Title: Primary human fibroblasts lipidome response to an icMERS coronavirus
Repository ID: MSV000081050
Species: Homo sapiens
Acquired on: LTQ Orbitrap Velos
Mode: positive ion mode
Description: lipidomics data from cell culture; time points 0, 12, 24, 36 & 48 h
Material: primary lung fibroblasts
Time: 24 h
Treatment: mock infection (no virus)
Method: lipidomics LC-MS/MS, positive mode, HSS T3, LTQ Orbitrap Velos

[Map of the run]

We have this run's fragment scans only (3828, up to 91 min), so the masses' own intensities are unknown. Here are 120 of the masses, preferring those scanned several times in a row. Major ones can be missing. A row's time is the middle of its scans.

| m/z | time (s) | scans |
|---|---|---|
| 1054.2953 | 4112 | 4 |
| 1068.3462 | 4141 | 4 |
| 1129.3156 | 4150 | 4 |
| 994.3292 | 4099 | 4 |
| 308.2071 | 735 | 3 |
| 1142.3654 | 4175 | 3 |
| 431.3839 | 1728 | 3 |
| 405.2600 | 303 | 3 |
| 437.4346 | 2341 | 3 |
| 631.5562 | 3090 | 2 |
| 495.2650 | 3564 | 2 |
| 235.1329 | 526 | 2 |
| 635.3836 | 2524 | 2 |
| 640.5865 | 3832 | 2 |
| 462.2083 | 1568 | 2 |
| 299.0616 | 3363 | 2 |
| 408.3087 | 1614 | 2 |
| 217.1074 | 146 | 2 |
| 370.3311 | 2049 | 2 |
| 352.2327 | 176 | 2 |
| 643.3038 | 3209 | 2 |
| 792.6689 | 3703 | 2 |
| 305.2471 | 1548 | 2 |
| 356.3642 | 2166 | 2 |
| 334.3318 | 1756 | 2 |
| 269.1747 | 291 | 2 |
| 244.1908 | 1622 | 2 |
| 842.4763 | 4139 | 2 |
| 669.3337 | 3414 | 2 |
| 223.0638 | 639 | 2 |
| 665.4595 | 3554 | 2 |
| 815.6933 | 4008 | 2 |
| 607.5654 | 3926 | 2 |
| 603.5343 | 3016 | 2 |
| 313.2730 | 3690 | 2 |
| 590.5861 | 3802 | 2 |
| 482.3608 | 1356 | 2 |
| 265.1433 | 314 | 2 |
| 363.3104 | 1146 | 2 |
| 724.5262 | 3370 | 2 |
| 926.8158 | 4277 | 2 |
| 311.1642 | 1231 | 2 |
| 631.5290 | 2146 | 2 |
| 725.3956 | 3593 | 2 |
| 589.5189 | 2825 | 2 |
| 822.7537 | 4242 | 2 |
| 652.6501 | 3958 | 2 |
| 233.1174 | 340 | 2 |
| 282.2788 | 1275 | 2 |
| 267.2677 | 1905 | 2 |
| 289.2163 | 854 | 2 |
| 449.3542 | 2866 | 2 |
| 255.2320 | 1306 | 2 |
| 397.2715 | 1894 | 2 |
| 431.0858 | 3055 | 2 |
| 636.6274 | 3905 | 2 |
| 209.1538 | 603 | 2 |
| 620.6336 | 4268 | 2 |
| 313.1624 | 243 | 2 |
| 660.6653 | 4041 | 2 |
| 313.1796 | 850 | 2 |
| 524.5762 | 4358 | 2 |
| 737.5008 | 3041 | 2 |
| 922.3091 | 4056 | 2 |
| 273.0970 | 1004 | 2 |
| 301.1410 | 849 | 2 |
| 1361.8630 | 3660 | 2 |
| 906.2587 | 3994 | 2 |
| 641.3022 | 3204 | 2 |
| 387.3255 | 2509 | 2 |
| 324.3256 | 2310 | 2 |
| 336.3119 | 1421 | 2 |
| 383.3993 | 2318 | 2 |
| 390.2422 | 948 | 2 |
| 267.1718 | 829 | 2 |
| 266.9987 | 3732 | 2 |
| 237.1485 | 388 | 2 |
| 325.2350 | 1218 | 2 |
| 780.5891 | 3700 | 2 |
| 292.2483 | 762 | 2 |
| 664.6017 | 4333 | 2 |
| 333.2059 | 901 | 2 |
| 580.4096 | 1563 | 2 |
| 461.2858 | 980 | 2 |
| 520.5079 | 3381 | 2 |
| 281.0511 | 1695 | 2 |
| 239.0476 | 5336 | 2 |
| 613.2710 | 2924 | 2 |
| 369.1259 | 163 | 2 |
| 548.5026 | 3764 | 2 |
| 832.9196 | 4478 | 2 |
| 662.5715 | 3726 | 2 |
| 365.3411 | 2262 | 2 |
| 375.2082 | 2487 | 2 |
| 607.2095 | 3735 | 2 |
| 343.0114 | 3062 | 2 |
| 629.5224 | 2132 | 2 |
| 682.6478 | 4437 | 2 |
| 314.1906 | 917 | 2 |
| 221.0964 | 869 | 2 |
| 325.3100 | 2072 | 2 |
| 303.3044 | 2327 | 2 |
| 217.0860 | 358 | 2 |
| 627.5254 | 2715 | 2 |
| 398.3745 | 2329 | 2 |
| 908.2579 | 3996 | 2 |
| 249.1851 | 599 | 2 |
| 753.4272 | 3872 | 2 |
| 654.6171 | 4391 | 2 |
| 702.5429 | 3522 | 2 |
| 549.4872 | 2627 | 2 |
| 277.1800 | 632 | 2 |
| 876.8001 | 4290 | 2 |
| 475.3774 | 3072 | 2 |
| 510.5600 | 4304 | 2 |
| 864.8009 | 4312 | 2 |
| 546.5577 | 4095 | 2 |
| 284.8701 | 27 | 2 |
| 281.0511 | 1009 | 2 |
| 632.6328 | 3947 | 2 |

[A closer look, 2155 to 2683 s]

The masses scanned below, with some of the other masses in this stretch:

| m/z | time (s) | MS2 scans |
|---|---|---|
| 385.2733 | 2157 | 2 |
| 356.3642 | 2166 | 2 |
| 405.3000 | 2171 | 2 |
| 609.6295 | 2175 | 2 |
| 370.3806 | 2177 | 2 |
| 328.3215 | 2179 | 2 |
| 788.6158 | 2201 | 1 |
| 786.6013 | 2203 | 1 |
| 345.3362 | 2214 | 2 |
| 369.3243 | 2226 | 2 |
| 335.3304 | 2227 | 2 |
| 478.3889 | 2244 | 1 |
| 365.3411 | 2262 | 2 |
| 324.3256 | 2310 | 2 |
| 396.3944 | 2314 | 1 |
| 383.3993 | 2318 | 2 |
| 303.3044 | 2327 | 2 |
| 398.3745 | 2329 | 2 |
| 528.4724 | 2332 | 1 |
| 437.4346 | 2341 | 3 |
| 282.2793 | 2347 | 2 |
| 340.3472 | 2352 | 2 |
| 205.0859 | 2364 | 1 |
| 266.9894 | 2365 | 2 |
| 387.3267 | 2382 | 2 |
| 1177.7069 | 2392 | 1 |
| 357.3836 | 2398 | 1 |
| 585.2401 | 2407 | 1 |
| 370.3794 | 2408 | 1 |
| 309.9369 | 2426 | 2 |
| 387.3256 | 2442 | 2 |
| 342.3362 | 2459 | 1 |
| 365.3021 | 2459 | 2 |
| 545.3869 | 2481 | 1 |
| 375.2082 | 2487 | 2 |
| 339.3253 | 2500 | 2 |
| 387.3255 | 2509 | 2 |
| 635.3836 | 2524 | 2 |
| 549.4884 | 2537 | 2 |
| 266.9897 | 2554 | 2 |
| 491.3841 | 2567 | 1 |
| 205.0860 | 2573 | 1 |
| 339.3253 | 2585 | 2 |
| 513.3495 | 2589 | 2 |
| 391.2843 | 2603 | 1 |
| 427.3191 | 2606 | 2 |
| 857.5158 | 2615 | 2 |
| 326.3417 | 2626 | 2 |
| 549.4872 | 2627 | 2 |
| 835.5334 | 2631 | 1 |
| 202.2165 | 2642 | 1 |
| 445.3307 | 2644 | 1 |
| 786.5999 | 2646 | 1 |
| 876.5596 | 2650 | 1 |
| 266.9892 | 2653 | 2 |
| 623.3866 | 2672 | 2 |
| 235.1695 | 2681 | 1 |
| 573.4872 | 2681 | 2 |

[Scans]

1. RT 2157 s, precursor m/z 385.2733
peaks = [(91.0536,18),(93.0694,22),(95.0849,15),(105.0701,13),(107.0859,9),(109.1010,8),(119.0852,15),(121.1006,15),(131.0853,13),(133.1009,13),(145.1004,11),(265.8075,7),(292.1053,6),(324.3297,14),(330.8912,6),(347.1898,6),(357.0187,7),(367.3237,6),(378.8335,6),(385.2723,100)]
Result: The ion is C25H37O3+.
Peak formulas, by exact mass: 91.0536: C7H7+; 93.0694: C7H9+; 95.0849: C7H11+; 105.0701: C8H9+; 107.0859: C8H11+; 109.1010: C8H13+; 119.0852: C9H11+; 121.1006: C9H13+; 131.0853: C10H11+; 133.1009: C10H13+; 145.1004: C11H13+; 385.2723: precursor

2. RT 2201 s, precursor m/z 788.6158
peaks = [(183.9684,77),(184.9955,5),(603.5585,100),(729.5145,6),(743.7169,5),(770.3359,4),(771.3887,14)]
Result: A weak lead: PC 36:1, C44H86NO8P, [M+H]+.

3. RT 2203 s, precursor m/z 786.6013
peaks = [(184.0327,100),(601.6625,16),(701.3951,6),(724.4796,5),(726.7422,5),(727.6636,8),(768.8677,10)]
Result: Best ion formula, uncertain: C44H85NO8P+.

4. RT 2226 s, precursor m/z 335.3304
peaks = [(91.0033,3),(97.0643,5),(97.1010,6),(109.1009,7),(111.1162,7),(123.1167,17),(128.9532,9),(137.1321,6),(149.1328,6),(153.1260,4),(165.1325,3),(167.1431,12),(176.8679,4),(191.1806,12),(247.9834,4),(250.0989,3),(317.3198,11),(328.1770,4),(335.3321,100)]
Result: The ion is C23H43O+.
Peak formulas, by exact mass: 97.0643: C6H9O+; 97.1010: C7H13+; 109.1009: C8H13+; 111.1162: C8H15+; 123.1167: C9H15+; 137.1321: C10H17+; 149.1328: C11H17+; 167.1431: C11H19O+; 317.3198: C23H41+; 335.3321: precursor

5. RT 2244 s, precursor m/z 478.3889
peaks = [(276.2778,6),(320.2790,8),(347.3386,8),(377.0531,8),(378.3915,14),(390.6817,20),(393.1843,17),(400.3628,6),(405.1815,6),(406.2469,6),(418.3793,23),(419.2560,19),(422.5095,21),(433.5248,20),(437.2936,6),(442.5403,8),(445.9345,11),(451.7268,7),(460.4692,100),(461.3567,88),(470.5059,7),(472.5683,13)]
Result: Best ion formula, uncertain: C29H52NO4+. Much of the strong signal is not assigned to this ion.

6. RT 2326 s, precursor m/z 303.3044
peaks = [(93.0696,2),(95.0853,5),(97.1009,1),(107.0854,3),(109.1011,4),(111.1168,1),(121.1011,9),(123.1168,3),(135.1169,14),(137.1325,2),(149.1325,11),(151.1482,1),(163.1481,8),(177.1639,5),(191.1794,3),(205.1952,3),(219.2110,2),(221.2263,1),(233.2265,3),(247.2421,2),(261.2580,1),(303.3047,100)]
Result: The ion is C22H39+.
Peak formulas, by exact mass: 93.0696: C7H9+; 95.0853: C7H11+; 97.1009: C7H13+; 107.0854: C8H11+; 109.1011: C8H13+; 111.1168: C8H15+; 121.1011: C9H13+; 123.1168: C9H15+; 135.1169: C10H15+; 137.1325: C10H17+; 149.1325: C11H17+; 151.1482: C11H19+; 163.1481: C12H19+; 177.1639: C13H21+; 191.1794: C14H23+; 205.1952: C15H25+; 219.2110: C16H27+; 221.2263: C16H29+; 233.2265: C17H29+; 247.2421: C18H31+; 261.2580: C19H33+; 303.3047: precursor

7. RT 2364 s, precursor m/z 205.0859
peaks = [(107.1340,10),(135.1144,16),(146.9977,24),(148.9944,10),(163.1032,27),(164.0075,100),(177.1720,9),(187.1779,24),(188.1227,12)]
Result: Likely inorganic or metal-containing ion. This scan alone may not settle the call.

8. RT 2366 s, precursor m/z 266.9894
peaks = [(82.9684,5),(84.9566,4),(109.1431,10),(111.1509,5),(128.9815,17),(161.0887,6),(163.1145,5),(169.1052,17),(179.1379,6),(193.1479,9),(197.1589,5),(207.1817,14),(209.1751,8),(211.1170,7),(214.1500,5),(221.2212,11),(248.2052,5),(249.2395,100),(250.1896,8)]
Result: Likely inorganic or metal-containing ion. This scan alone may not settle the call.

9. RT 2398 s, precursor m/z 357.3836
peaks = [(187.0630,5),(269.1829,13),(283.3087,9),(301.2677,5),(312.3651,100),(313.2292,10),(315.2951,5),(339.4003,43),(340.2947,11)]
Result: Best ion formula, uncertain: C22H49N2O+. This ion alone may not settle the call.

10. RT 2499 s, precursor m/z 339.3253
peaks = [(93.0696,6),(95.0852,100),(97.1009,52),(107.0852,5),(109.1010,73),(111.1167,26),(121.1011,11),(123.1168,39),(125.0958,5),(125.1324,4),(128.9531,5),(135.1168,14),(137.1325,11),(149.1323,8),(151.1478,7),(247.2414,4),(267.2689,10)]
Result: C22H43O2+; most likely C22H42O2 as [M+H]+. No structure assigned.
Peak formulas, by exact mass: 93.0696: C7H9+; 95.0852: C7H11+; 97.1009: C7H13+; 107.0852: C8H11+; 109.1010: C8H13+; 111.1167: C8H15+; 121.1011: C9H13+; 123.1168: C9H15+; 125.0958: C8H13O+; 125.1324: C9H17+; 135.1168: C10H15+; 137.1325: C10H17+; 149.1323: C11H17+; 151.1478: C11H19+; 267.2689: C18H35O+

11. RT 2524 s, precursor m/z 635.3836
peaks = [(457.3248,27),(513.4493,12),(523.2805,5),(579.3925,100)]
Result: Ranked ion formulas (unconfirmed): C32H61O8P2+, score 0.28.

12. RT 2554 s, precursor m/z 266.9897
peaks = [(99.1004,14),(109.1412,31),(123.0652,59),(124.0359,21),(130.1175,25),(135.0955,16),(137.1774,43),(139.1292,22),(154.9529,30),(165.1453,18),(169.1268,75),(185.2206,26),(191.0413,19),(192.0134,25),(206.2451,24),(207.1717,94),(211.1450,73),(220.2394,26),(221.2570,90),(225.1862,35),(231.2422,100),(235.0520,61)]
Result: Likely inorganic or metal-containing ion. This scan alone may not settle the call.

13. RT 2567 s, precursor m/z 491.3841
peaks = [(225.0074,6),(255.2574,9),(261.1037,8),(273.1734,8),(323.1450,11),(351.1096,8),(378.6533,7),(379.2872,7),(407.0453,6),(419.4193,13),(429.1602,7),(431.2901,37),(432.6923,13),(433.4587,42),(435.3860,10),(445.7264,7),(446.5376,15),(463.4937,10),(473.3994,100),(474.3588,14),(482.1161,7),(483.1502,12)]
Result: Mass differences fit NH3 to 474.3588.

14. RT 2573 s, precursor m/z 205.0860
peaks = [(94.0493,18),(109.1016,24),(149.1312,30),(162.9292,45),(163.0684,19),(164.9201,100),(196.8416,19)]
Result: Likely inorganic or metal-containing ion. This scan alone may not settle the call.

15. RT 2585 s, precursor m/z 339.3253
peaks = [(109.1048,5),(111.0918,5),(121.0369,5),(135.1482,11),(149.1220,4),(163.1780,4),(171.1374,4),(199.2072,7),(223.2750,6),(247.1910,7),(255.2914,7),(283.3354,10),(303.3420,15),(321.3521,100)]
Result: Best ion formula, uncertain: C22H43O2+. Much of the strong signal is not assigned to this ion.

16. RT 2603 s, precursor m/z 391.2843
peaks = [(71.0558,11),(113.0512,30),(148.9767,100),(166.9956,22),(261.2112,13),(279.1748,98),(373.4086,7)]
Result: Best ion formula, uncertain: C24H39O4+. This scan alone may not settle the call. Much of the strong signal is not assigned to this ion.

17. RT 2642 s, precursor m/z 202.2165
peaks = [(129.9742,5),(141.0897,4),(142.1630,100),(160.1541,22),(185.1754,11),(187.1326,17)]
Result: Best ion formula, uncertain: C12H28NO+. Much of the strong signal is not assigned to this ion.

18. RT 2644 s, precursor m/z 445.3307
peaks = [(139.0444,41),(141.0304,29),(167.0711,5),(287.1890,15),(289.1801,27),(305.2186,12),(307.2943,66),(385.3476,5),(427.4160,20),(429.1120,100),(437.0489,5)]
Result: Best ion formula, uncertain: C28H45O4+. Much of the strong signal is not assigned to this ion.

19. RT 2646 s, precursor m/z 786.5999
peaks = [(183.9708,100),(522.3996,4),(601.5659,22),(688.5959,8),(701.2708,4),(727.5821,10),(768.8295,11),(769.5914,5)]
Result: Best ion formula, uncertain: C44H85NO8P+. Much of the strong signal is not assigned to this ion.

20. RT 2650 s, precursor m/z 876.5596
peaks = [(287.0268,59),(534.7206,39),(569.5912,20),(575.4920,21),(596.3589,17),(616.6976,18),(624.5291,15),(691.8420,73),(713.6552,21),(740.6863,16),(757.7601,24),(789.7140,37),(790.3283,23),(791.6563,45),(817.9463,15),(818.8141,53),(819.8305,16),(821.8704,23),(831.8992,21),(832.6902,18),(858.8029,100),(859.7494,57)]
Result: Best ion formula, uncertain: C45H83NO13P+. Much of the strong signal is not assigned to this ion.

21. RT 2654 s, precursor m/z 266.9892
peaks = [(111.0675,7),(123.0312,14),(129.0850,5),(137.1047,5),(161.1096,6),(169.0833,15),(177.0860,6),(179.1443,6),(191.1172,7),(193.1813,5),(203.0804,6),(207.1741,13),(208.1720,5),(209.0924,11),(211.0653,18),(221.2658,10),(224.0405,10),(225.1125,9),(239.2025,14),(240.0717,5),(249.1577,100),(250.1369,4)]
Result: Likely inorganic or metal-containing ion. This scan alone may not settle the call.

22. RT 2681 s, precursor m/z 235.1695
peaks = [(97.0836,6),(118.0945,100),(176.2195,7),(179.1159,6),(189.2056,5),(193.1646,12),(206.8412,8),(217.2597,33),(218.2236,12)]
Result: Best ion formula, uncertain: C15H23O2+. This scan alone may not settle the call. Much of the strong signal is not assigned to this ion.

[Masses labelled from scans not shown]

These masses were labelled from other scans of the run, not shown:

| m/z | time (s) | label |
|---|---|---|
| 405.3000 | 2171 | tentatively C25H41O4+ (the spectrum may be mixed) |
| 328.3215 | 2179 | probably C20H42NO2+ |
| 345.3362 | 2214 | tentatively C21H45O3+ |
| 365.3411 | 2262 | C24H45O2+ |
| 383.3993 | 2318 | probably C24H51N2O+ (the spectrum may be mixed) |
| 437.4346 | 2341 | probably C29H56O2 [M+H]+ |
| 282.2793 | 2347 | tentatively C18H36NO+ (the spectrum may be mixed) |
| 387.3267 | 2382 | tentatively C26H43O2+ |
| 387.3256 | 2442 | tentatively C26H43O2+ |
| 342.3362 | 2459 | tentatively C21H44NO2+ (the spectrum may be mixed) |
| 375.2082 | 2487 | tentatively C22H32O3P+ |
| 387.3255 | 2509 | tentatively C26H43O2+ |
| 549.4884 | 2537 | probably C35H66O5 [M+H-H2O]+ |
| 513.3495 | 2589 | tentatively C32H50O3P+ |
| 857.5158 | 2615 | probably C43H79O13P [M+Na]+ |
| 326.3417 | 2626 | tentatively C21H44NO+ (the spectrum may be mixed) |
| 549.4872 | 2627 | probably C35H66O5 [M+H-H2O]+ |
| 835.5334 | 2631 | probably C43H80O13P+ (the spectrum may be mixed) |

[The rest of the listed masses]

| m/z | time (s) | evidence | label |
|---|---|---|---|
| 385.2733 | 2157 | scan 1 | C25H37O3+ |
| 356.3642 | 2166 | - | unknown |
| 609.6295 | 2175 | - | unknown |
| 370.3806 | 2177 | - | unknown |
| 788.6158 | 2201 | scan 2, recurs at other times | tentatively PC 36:1, C44H86NO8P [M+H]+ (perhaps background, or a peak's tail) |
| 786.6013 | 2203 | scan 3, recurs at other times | tentatively C44H85NO8P+ (perhaps background, or a peak's tail) |
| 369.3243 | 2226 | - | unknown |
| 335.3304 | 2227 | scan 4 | C23H43O+ |
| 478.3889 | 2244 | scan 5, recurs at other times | tentatively C29H52NO4+ (the spectrum may be mixed) (perhaps background, or a peak's tail) |
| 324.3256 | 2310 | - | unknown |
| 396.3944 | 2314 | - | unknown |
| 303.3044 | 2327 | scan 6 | C22H39+ |
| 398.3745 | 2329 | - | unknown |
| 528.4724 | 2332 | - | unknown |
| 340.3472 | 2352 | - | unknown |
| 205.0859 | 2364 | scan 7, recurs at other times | probably an inorganic or metal-containing ion (perhaps background, or a peak's tail) |
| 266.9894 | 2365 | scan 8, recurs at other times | probably an inorganic or metal-containing ion (perhaps background, or a peak's tail) |
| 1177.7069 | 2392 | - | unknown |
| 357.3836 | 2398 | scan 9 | tentatively C22H49N2O+ |
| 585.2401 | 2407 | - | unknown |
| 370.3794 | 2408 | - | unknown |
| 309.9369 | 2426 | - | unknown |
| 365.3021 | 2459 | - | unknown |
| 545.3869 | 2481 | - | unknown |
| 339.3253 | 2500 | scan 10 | probably C22H42O2 [M+H]+ |
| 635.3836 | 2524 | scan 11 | unknown |
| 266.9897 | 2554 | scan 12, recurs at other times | probably an inorganic or metal-containing ion (perhaps background, or a peak's tail) |
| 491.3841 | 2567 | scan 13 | unknown |
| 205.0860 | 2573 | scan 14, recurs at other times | probably an inorganic or metal-containing ion (perhaps background, or a peak's tail) |
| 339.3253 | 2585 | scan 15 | tentatively C22H43O2+ (the spectrum may be mixed) |
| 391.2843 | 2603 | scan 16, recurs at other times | tentatively C24H39O4+ (the spectrum may be mixed) (perhaps background, or a peak's tail) |
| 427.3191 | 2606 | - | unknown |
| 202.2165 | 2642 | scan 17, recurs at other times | tentatively C12H28NO+ (the spectrum may be mixed) (perhaps background, or a peak's tail) |
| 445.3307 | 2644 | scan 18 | tentatively C28H45O4+ (the spectrum may be mixed) |
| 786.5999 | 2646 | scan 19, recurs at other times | tentatively C44H85NO8P+ (the spectrum may be mixed) (perhaps background, or a peak's tail) |
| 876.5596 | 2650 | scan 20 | tentatively C45H83NO13P+ (the spectrum may be mixed) |
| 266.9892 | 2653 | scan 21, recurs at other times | probably an inorganic or metal-containing ion (perhaps background, or a peak's tail) |
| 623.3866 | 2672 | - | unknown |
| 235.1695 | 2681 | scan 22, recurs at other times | tentatively C15H23O2+ (the spectrum may be mixed) (perhaps background, or a peak's tail) |
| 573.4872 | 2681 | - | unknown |